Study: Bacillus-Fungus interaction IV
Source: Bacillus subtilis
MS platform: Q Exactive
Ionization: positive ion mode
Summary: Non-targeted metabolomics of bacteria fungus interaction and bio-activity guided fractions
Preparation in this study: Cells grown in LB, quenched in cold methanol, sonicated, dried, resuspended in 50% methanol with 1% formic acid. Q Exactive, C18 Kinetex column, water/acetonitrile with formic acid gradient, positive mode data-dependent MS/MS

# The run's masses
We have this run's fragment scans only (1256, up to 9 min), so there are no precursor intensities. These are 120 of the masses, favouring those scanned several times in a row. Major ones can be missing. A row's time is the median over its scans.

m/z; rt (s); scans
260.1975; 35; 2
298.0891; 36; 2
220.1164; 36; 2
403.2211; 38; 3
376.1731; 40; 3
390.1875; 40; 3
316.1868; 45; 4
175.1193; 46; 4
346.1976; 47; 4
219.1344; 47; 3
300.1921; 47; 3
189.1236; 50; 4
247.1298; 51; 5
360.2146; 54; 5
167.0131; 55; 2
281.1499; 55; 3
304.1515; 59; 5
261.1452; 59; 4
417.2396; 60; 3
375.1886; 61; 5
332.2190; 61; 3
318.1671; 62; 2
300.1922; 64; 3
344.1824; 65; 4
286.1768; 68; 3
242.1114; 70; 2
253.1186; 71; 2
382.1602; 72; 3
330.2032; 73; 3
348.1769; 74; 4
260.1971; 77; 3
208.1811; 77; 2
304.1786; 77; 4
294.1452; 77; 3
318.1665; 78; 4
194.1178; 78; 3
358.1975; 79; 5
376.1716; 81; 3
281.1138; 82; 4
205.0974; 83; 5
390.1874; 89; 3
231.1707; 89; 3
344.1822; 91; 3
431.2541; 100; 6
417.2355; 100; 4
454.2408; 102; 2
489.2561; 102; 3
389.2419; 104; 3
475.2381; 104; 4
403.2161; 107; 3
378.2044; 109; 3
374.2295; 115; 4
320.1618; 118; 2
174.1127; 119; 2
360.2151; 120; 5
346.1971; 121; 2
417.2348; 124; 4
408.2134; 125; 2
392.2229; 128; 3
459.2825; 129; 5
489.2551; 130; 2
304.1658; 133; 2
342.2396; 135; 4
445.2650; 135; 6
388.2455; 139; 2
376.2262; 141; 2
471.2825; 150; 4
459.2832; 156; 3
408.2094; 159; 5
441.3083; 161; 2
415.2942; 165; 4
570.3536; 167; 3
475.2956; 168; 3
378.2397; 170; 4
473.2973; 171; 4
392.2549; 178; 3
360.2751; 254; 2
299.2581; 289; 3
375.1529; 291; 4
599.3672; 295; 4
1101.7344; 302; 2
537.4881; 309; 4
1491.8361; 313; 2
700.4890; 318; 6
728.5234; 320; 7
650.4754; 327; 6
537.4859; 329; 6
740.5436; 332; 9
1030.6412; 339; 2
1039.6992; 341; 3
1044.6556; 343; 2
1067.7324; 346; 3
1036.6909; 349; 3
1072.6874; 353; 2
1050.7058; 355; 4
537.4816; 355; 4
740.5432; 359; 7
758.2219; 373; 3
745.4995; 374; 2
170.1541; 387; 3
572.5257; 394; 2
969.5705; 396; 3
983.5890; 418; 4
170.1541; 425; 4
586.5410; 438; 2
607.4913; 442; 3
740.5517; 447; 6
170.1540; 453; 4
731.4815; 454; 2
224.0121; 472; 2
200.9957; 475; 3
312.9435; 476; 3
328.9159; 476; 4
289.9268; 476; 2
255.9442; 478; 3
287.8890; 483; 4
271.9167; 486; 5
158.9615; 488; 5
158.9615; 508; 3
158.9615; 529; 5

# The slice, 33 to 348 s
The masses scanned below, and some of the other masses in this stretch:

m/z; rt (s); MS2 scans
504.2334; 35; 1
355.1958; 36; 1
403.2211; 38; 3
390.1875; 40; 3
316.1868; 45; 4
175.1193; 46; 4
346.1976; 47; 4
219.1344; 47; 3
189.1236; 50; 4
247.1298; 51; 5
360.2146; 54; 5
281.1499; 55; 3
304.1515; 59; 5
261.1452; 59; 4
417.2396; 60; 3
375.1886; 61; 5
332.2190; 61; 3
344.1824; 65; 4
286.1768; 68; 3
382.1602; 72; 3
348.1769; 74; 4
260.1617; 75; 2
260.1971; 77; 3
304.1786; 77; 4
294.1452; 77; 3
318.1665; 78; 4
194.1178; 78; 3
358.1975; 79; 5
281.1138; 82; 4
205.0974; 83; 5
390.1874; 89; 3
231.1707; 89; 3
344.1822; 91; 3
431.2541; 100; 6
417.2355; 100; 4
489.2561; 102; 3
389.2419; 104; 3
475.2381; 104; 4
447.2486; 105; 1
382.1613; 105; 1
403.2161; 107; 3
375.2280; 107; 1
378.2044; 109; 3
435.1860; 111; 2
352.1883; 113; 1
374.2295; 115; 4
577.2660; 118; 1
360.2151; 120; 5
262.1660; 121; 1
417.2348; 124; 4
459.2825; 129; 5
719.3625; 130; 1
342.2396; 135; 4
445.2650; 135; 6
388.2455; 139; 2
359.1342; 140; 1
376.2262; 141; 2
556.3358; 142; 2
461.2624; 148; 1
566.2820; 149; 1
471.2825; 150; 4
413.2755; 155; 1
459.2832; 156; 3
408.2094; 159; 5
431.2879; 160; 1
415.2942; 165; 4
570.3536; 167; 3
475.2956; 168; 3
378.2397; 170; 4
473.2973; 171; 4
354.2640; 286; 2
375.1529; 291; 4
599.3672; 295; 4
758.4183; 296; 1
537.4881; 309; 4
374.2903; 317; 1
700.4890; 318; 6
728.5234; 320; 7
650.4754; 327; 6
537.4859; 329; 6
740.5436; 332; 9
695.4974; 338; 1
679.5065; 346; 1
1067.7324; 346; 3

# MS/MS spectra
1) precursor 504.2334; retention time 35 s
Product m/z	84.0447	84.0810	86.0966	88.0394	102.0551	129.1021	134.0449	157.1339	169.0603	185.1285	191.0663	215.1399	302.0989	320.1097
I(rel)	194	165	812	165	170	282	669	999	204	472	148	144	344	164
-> By mass alone: 169.0603 C7H9N2O3+, 157.1339 C8H17N2O+, 102.0551 C4H8NO2+, 88.0394 C3H6NO2+, 86.0966 C5H12N+, 84.0810 C5H10N+, 84.0447 C4H6NO+. Commonly read as 86.0966 (leucine or isoleucine immonium), 84.0810 (lysine or pipecolate immonium), 84.0447 (glutamate or glutamine fragment), though other structures fit. No formula scored well. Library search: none.

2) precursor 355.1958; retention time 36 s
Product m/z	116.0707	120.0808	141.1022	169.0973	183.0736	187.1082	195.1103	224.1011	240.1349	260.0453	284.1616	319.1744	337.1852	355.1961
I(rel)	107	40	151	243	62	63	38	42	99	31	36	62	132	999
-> Losses from the precursor: H2O to 337.1852, 2 H2O to 319.1744. By mass alone: 169.0973 C8H13N2O2+, 141.1022 C7H13N2O+, 120.0808 C8H10N+, 116.0707 C5H10NO2+. Commonly read as 120.0808 (phenylalanine immonium), though other structures fit. Candidate ion formulas, none certain: C14H28N4NaO5+ 0.18. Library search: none.

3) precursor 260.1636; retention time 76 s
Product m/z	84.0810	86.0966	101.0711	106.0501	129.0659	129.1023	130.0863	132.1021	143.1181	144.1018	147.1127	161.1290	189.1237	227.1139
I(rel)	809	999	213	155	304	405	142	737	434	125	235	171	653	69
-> By mass alone: 132.1021 C6H14NO2+, 130.0863 C6H12NO2+, 86.0966 C5H12N+, 84.0810 C5H10N+. Commonly read as 86.0966 (leucine or isoleucine immonium), 84.0810 (lysine or pipecolate immonium), though other structures fit. Candidate ion formulas, none certain: C16H22NO2+ 0.08. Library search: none.

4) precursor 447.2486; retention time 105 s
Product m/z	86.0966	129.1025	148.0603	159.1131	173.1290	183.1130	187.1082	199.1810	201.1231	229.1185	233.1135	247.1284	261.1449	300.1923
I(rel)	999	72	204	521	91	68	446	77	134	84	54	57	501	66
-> By mass alone: 173.1290 C8H17N2O2+, 159.1131 C7H15N2O2+, 129.1025 C6H13N2O+, 86.0966 C5H12N+. Commonly read as 86.0966 (leucine or isoleucine immonium), though other structures fit. Candidate ion formulas, none certain: C24H35N2O6+ 0.28. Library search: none.

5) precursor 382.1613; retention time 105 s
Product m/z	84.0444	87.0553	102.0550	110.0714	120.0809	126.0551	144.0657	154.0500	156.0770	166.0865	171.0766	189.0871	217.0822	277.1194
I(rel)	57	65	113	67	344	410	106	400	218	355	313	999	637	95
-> Likely Ser-Glu-Phe, NC(CO)C(=O)NC(CCC(=O)O)C(=O)NC(Cc1ccccc1)C(=O)O or a close isomer (C17H23N3O7, [M+H]+). (p = 0.75).
Peak assignments: 84.0444 C4H6NO+; 87.0553 C3H7N2O+; 102.0550 C4H8NO2+; 110.0714 C5H8N3+; 120.0809 C8H10N+; 126.0551 C6H8NO2+; 144.0657 C6H10NO3+; 154.0500 C7H8NO3+; 156.0770 C6H10N3O2+; 166.0865 C9H12NO2+; 171.0766 C7H11N2O3+; 189.0871 C7H13N2O4+ (C10H11NO3 lost); 217.0822 C8H13N2O5+ (C9H11NO2 lost); 277.1194 C14H17N2O4+ (C3H7NO3 lost)

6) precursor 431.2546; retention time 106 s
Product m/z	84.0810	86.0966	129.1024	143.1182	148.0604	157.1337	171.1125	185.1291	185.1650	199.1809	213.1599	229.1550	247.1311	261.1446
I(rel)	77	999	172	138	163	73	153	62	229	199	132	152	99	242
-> Candidate ion formulas, none certain: C24H35N2O5+ 0.73. If C24H35N2O5+: fragment formulas: 261.1446 C11H21N2O5+, 229.1550 C11H21N2O3+, 213.1599 C11H21N2O2+, 199.1809 C11H23N2O+, 185.1650 C10H21N2O+, 185.1291 C9H17N2O2+, 171.1125 C8H15N2O2+, 157.1337 C8H17N2O+, 148.0604 C5H10NO4+, 143.1182 C7H15N2O+, 129.1024 C6H13N2O+, 86.0966 C5H12N+, 84.0810 C5H10N+. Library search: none.

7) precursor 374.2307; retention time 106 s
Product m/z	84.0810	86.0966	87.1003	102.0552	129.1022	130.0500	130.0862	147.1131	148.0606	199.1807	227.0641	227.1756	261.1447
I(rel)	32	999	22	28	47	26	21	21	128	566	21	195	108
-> [M+H]+ of C17H31N3O6; a weak lead is Ile-Ile-Glu, CCC(C)C(N)C(=O)NC(C(=O)NC(CCC(=O)O)C(=O)O)C(C)CC or something close to it. (p = 0.51).
Peak assignments: 86.0966 C5H12N+; 129.1022 C6H13N2O+; 148.0606 C5H10NO4+; 199.1807 C11H23N2O+ (C6H9NO5 lost); 227.1756 C12H23N2O2+ (C5H9NO4 lost); 261.1447 C11H21N2O5+ (C6H11NO lost)
Candidates for C17H31N3O6 [M+H]+, with the chance of each: 16% Ile-Ile-Glu, CCC(C)C(N)C(=O)NC(C(=O)NC(CCC(=O)O)C(=O)O)C(C)CC; 10% Leu-Leu-Glu, CC(C)CC(N)C(=O)NC(CC(C)C)C(=O)NC(CCC(=O)O)C(=O)O; 7% Ile-Leu-Glu, CCC(C)C(N)C(=O)NC(CC(C)C)C(=O)NC(CCC(=O)O)C(=O)O; 5% Leu-Ile-Glu, CCC(C)C(NC(=O)C(N)CC(C)C)C(=O)NC(CCC(=O)O)C(=O)O; 62% none of these

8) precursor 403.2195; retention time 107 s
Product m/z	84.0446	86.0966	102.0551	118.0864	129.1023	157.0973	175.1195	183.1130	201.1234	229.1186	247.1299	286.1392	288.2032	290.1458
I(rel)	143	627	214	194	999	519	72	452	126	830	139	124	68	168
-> C17H31N4O7+; most likely C17H30N4O7 as [M+H]+. No structure assigned. A better scan would help confirm this. (p = 0.72).
Peak assignments: 84.0446 C4H6NO+; 86.0966 C5H12N+; 102.0551 C4H8NO2+; 118.0864 C5H12NO2+; 129.1023 C6H13N2O+; 157.0973 C7H13N2O2+; 175.1195 C6H15N4O2+; 183.1130 C9H15N2O2+; 201.1234 C9H17N2O3+; 229.1186 C10H17N2O4+ (C7H14N2O3 lost); 247.1299 C10H19N2O5+ (C7H12N2O2 lost); 286.1392 C12H20N3O5+ (C5H11NO2 lost)

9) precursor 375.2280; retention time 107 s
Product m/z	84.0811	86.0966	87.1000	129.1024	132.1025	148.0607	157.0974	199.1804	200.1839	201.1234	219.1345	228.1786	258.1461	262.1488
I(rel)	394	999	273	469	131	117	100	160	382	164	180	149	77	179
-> Best ion formula, uncertain: C21H31N2O4+. (p = 0.55).
Peak assignments: 84.0811 C5H10N+; 86.0966 C5H12N+; 129.1024 C6H13N2O+; 132.1025 C6H14NO2+; 148.0607 C5H10NO4+; 157.0974 C7H13N2O2+; 199.1804 C11H23N2O+ (C10H8O3 lost); 201.1234 C9H17N2O3+ (C12H14O lost); 219.1345 C9H19N2O4+ (C12H12 lost)

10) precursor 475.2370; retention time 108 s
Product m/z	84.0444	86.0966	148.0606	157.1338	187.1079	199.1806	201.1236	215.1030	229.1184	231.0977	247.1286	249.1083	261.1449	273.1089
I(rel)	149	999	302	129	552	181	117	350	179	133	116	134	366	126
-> By mass alone: 157.1338 C8H17N2O+, 86.0966 C5H12N+, 84.0444 C4H6NO+. Commonly read as 86.0966 (leucine or isoleucine immonium), though other structures fit. No formula scored well. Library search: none.

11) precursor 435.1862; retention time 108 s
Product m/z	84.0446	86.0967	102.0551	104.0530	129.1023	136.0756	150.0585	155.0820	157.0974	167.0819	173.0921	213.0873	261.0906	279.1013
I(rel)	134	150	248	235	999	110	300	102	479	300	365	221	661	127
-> By mass alone: 173.0921 C7H13N2O3+, 167.0819 C8H11N2O2+, 157.0974 C7H13N2O2+, 155.0820 C7H11N2O2+, 136.0756 C8H10NO+, 129.1023 C6H13N2O+, 102.0551 C4H8NO2+, 86.0967 C5H12N+, 84.0446 C4H6NO+. No formula scored well. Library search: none.

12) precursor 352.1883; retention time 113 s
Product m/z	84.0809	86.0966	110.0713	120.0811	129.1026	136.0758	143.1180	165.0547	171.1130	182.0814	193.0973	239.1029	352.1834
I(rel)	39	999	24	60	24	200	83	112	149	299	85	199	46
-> C17H26N3O5+; most likely C17H25N3O5 as [M+H]+. No structure assigned. (p = 0.96).
Peak assignments: 86.0966 C5H12N+; 120.0811 C8H10N+; 136.0758 C8H10NO+; 143.1180 C7H15N2O+; 165.0547 C9H9O3+ (C8H17N3O2 lost); 171.1130 C8H15N2O2+ (C9H11NO3 lost); 182.0814 C9H12NO3+ (C8H14N2O2 lost); 193.0973 C10H13N2O2+ (C7H13NO3 lost); 239.1029 C11H15N2O4+ (C6H11NO lost); 352.1834 C17H26N3O5+ (precursor)
Candidates for C17H25N3O5 [M+H]+, with the chance of each: 51% Leu-Gly-Tyr, CC(C)CC(N)C(=O)NCC(=O)NC(Cc1ccc(O)cc1)C(=O)O; 7% Ile-Gly-Tyr, CCC(C)C(N)C(=O)NCC(=O)NC(Cc1ccc(O)cc1)C(=O)O; 4% Gly-Leu-Tyr, CC(C)CC(NC(=O)CN)C(=O)NC(Cc1ccc(O)cc1)C(=O)O; 38% none of these

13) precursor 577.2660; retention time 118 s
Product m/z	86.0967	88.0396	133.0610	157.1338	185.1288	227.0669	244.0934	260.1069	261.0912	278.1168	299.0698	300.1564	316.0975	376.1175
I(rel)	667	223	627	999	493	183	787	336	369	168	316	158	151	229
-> C23H41N6O9S+; most likely C23H40N6O9S as [M+H]+. No structure assigned. (p = 0.98).
Peak assignments: 86.0967 C5H12N+; 88.0396 C3H6NO2+; 133.0610 C4H9N2O3+; 157.1338 C8H17N2O+; 185.1288 C9H17N2O2+; 244.0934 C9H14N3O5+; 300.1564 C13H22N3O5+; 376.1175 C14H22N3O7S+

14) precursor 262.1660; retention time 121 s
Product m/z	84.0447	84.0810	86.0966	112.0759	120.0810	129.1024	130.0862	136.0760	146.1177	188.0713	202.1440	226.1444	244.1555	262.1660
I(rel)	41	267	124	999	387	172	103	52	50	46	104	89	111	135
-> C12H24NO5+; most likely C12H23NO5 as [M+H]+. No structure assigned. (p = 0.84).
Peak assignments: 84.0447 C4H6NO+ (C8H18O4 lost); 84.0810 C5H10N+ (C7H14O5 lost); 86.0966 C5H12N+ (C7H12O5 lost); 112.0759 C6H10NO+ (C6H14O4 lost); 120.0810 C8H10N+; 130.0862 C6H12NO2+ (C6H12O3 lost); 136.0760 C8H10NO+; 146.1177 C7H16NO2+ (C5H8O3 lost); 202.1440 C10H20NO3+ (C2H4O2 lost); 226.1444 C12H20NO3+ (2 H2O lost); 244.1555 C12H22NO4+ (H2O lost); 262.1660 C12H24NO5+ (precursor)

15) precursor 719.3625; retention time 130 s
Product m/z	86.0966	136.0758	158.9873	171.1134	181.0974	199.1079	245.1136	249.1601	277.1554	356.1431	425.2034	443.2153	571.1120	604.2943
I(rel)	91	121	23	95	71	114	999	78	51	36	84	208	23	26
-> C34H51N6O11+; most likely C34H50N6O11 as [M+H]+. No structure assigned. (p = 0.99).
Peak assignments: 86.0966 C5H12N+; 136.0758 C8H10NO+; 171.1134 C8H15N2O2+; 181.0974 C9H13N2O2+; 199.1079 C9H15N2O3+; 245.1136 C10H17N2O5+; 249.1601 C14H21N2O2+; 277.1554 C15H21N2O3+; 443.2153 C19H31N4O8+

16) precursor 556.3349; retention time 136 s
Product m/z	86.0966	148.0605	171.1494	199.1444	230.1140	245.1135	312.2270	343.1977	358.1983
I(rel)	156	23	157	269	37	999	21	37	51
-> C26H46N5O8+; most likely C26H45N5O8 as [M+H]+. No structure assigned. (p = 0.79). Class: Polypeptides.
Peak assignments: 86.0966 C5H12N+; 171.1494 C9H19N2O+; 199.1444 C10H19N2O2+; 245.1135 C10H17N2O5+; 358.1983 C16H28N3O6+ (C10H18N2O2 lost)

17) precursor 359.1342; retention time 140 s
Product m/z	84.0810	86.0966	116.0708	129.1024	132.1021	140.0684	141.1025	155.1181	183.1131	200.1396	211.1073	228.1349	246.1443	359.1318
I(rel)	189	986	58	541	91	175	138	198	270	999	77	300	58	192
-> By mass alone: 155.1181 C8H15N2O+, 141.1025 C7H13N2O+, 132.1021 C6H14NO2+, 129.1024 C6H13N2O+, 116.0708 C5H10NO2+, 86.0966 C5H12N+, 84.0810 C5H10N+. Commonly read as 86.0966 (leucine or isoleucine immonium), 84.0810 (lysine or pipecolate immonium), though other structures fit. No formula scored well. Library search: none.

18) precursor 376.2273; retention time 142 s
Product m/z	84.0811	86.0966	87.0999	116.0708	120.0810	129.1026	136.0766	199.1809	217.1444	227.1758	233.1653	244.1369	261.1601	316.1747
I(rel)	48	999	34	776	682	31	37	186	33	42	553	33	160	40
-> By mass alone: 120.0810 C8H10N+, 116.0708 C5H10NO2+, 86.0966 C5H12N+. Commonly read as 120.0810 (phenylalanine immonium), 86.0966 (leucine or isoleucine immonium), though other structures fit. Candidate ion formulas, none certain: C17H34N3O4S+ 0.31. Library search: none.

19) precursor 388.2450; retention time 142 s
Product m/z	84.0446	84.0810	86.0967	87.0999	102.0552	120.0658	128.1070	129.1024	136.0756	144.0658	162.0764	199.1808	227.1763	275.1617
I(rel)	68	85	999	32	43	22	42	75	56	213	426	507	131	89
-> C18H34N3O6+; most likely C18H33N3O6 as [M+H]+. No structure assigned. (p = 0.99).
Peak assignments: 84.0446 C4H6NO+; 84.0810 C5H10N+; 86.0967 C5H12N+; 102.0552 C4H8NO2+; 128.1070 C7H14NO+; 129.1024 C6H13N2O+; 136.0756 C8H10NO+; 144.0658 C6H10NO3+; 162.0764 C6H12NO4+; 199.1808 C11H23N2O+ (C7H11NO5 lost); 227.1763 C12H23N2O2+ (C6H11NO4 lost); 275.1617 C12H23N2O5+ (C6H11NO lost)

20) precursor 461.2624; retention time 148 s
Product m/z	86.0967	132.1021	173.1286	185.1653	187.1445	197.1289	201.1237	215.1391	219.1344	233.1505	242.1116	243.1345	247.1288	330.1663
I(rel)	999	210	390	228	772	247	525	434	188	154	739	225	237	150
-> C20H37N4O8+; most likely C20H36N4O8 as [M+H]+. No structure assigned. (p = 0.89).
Peak assignments: 86.0967 C5H12N+; 132.1021 C6H14NO2+; 173.1286 C8H17N2O2+; 185.1653 C10H21N2O+; 187.1445 C9H19N2O2+; 197.1289 C10H17N2O2+; 201.1237 C9H17N2O3+; 215.1391 C10H19N2O3+; 219.1344 C9H19N2O4+; 233.1505 C10H21N2O4+; 243.1345 C11H19N2O4+; 247.1288 C10H19N2O5+; 330.1663 C14H24N3O6+ (C6H13NO2 lost)

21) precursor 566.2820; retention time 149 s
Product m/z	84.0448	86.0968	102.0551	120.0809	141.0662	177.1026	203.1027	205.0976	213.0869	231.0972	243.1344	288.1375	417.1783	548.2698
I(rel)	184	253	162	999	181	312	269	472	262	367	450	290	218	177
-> C26H40N5O9+; most likely C26H39N5O9 as [M+H]+. No structure assigned. (p = 0.99).
Peak assignments: 84.0448 C4H6NO+; 86.0968 C5H12N+; 102.0551 C4H8NO2+; 120.0809 C8H10N+; 141.0662 C6H9N2O2+; 177.1026 C10H13N2O+; 203.1027 C8H15N2O4+; 205.0976 C11H13N2O2+; 213.0869 C9H13N2O4+; 231.0972 C9H15N2O5+; 243.1344 C11H19N2O4+; 417.1783 C20H25N4O6+ (C6H15NO3 lost); 548.2698 C26H38N5O8+ (H2O lost)

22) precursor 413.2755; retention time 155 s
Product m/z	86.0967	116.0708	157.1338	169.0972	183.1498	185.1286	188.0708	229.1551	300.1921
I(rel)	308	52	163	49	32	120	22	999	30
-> C20H37N4O5+; most likely C20H36N4O5 as [M+H]+. No structure assigned. (p = 0.95).
Peak assignments: 86.0967 C5H12N+; 116.0708 C5H10NO2+; 157.1338 C8H17N2O+; 169.0972 C8H13N2O2+; 185.1286 C9H17N2O2+; 229.1551 C11H21N2O3+ (C9H16N2O2 lost)

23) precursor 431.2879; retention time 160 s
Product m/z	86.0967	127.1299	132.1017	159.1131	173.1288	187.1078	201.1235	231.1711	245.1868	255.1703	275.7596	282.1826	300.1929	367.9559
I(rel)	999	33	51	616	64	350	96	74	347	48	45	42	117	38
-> C20H39N4O6+; most likely C20H38N4O6 as [M+H]+. No structure assigned. (p = 0.91).
Peak assignments: 86.0967 C5H12N+; 132.1017 C6H14NO2+; 159.1131 C7H15N2O2+; 173.1288 C8H17N2O2+; 187.1078 C8H15N2O3+; 201.1235 C9H17N2O3+; 231.1711 C11H23N2O3+; 245.1868 C12H25N2O3+ (C8H14N2O3 lost); 255.1703 C13H23N2O3+ (C7H16N2O3 lost); 282.1826 C14H24N3O3+ (C6H15NO3 lost); 300.1929 C14H26N3O4+ (C6H13NO2 lost)

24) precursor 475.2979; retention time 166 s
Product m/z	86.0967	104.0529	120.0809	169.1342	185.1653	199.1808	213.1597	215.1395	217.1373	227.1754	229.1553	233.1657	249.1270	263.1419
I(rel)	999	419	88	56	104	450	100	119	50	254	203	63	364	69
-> C22H43N4O5S+; most likely C22H42N4O5S as [M+H]+. No structure assigned. (p = 0.98).
Peak assignments: 86.0967 C5H12N+; 104.0529 C4H10NS+; 120.0809 C8H10N+; 169.1342 C9H17N2O+; 185.1653 C10H21N2O+; 199.1808 C11H23N2O+; 213.1597 C11H21N2O2+; 215.1395 C10H19N2O3+; 217.1373 C10H21N2OS+; 227.1754 C12H23N2O2+; 229.1553 C11H21N2O3+; 233.1657 C14H21N2O+; 263.1419 C11H23N2O3S+

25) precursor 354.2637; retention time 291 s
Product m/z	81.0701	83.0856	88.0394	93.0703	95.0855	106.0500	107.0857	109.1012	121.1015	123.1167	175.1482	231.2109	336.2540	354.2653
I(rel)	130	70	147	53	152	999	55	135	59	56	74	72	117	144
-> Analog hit: FA 18:2 amide of serine | [M+H]+ | delta -14.0157 | -CH2. Ion C20H36NO4+, neutral C20H35NO4. Suggests one CH2 fewer (demethylated form or lower homolog).
Peak assignments: 81.0701 C6H9+; 83.0856 C6H11+; 88.0394 C3H6NO2+; 93.0703 C7H9+; 95.0855 C7H11+; 106.0500 C3H8NO3+; 107.0857 C8H11+; 109.1012 C8H13+; 121.1015 C9H13+; 123.1167 C9H15+; 175.1482 C13H19+ (C7H17NO4 lost); 231.2109 C17H27+ (C3H9NO4 lost); 336.2540 C20H34NO3+ (H2O lost); 354.2653 C20H36NO4+ (precursor)

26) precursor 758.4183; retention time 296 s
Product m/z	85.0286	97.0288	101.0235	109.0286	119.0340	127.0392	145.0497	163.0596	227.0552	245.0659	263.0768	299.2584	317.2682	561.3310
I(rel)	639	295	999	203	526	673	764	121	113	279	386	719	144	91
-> C34H64NO17+; most likely C34H60O17 as [M+NH4]+. No structure assigned. (p = 0.98).
Peak assignments: 85.0286 C4H5O2+; 97.0288 C5H5O2+; 101.0235 C4H5O3+; 109.0286 C6H5O2+; 119.0340 C4H7O4+; 127.0392 C6H7O3+; 145.0497 C6H9O4+; 163.0596 C6H11O5+; 227.0552 C10H11O6+; 245.0659 C10H13O7+; 263.0768 C10H15O8+; 299.2584 C18H35O3+; 317.2682 C18H37O4+

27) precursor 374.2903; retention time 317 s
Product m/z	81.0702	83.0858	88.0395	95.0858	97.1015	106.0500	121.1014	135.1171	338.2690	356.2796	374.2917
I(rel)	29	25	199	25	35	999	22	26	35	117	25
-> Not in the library, but it fragments like Ser-C18:0 (CCCCCCCCCCCCCCCCCC(=O)NC(CO)C(=O)O) offset by +1.9793 = +O -CH2. Formula C20H39NO5, [M+H]+. Treat the relationship as a lead only.
Peak assignments: 81.0702 C6H9+; 83.0858 C6H11+; 88.0395 C3H6NO2+; 95.0858 C7H11+; 97.1015 C7H13+; 106.0500 C3H8NO3+; 356.2796 C20H38NO4+ (H2O lost); 374.2917 C20H40NO5+ (precursor)

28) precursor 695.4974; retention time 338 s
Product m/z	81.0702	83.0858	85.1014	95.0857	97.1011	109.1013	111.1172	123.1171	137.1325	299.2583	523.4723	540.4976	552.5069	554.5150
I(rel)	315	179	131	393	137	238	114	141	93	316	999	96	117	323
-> By mass alone: 137.1325 C10H17+, 123.1171 C9H15+, 111.1172 C8H15+, 109.1013 C8H13+, 97.1011 C7H13+, 95.0857 C7H11+, 85.1014 C6H13+, 83.0858 C6H11+, 81.0702 C6H9+. Candidate ion formulas, none certain: C37H67N4O8+ 0.13. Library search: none.

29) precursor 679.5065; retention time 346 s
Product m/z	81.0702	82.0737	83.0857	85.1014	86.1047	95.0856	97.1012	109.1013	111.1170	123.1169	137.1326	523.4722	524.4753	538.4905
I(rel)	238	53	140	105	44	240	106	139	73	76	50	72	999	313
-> By mass alone: 123.1169 C9H15+, 111.1170 C8H15+, 109.1013 C8H13+, 97.1012 C7H13+, 95.0856 C7H11+, 85.1014 C6H13+, 83.0857 C6H11+, 81.0702 C6H9+. No formula scored well. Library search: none.

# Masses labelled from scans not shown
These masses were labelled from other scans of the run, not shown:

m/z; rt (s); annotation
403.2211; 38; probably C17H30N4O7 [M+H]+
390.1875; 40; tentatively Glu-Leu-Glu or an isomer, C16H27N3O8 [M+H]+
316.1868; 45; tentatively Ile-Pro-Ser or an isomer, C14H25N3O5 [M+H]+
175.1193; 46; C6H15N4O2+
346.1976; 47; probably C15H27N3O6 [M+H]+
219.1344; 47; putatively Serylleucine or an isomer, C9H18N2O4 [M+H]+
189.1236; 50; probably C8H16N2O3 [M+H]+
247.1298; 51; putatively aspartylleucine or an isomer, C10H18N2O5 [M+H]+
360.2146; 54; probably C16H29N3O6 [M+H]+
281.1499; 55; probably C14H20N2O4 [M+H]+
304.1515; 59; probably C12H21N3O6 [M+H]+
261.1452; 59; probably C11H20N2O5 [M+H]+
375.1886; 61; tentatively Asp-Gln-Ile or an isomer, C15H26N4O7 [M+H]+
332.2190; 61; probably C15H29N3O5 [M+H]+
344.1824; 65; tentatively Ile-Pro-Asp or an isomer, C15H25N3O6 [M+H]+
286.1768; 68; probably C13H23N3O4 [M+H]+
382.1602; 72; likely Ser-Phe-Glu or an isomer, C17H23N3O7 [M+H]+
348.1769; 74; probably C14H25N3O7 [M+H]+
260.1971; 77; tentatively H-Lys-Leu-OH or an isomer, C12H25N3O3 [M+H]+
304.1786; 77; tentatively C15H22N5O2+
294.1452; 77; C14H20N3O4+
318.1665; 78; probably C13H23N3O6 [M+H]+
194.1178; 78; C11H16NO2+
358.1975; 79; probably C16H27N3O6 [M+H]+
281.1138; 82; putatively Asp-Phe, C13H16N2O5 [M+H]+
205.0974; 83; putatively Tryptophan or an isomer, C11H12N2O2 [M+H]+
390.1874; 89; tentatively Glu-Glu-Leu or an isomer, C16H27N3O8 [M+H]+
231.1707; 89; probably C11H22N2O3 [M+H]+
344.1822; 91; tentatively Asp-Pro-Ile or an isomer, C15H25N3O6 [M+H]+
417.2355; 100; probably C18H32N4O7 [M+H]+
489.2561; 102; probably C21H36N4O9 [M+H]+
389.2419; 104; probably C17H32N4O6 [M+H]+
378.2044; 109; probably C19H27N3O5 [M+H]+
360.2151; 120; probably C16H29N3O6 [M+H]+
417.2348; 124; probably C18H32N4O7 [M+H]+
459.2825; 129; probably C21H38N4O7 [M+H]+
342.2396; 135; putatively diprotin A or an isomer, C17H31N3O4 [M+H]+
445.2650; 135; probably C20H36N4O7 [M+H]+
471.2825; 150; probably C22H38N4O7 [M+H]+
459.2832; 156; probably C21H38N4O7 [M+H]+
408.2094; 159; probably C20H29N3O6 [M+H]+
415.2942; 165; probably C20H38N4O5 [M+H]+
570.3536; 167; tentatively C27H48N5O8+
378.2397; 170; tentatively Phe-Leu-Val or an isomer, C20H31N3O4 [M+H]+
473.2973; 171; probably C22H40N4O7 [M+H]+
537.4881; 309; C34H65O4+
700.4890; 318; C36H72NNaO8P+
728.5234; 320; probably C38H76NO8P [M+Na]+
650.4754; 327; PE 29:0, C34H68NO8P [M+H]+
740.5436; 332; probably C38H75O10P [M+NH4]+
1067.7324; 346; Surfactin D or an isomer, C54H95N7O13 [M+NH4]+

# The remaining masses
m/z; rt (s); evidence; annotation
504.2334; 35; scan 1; unknown
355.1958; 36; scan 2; unknown
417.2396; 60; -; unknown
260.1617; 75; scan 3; unknown
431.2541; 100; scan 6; unknown
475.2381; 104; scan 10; unknown
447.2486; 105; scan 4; unknown
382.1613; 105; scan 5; likely Ser-Glu-Phe or an isomer, C17H23N3O7 [M+H]+
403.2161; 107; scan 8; probably C17H30N4O7 [M+H]+
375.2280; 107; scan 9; tentatively C21H31N2O4+
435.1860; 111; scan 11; unknown
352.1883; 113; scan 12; probably C17H25N3O5 [M+H]+
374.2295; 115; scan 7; tentatively Ile-Ile-Glu or an isomer, C17H31N3O6 [M+H]+
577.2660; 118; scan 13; probably C23H40N6O9S [M+H]+
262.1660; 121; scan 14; probably C12H23NO5 [M+H]+
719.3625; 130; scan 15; probably C34H50N6O11 [M+H]+
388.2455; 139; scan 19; probably C18H33N3O6 [M+H]+
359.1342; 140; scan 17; unknown
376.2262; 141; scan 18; unknown
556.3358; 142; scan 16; probably C26H45N5O8 [M+H]+
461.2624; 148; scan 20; probably C20H36N4O8 [M+H]+
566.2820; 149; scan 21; probably C26H39N5O9 [M+H]+
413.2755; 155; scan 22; probably C20H36N4O5 [M+H]+
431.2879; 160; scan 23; probably C20H38N4O6 [M+H]+
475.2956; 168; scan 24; probably C22H42N4O5S [M+H]+
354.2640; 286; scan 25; probably C20H35NO4 [M+H]+
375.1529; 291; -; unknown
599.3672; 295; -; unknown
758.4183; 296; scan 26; probably C34H60O17 [M+NH4]+
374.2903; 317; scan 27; probably C20H39NO5 [M+H]+
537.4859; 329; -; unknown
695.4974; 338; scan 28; unknown
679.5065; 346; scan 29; unknown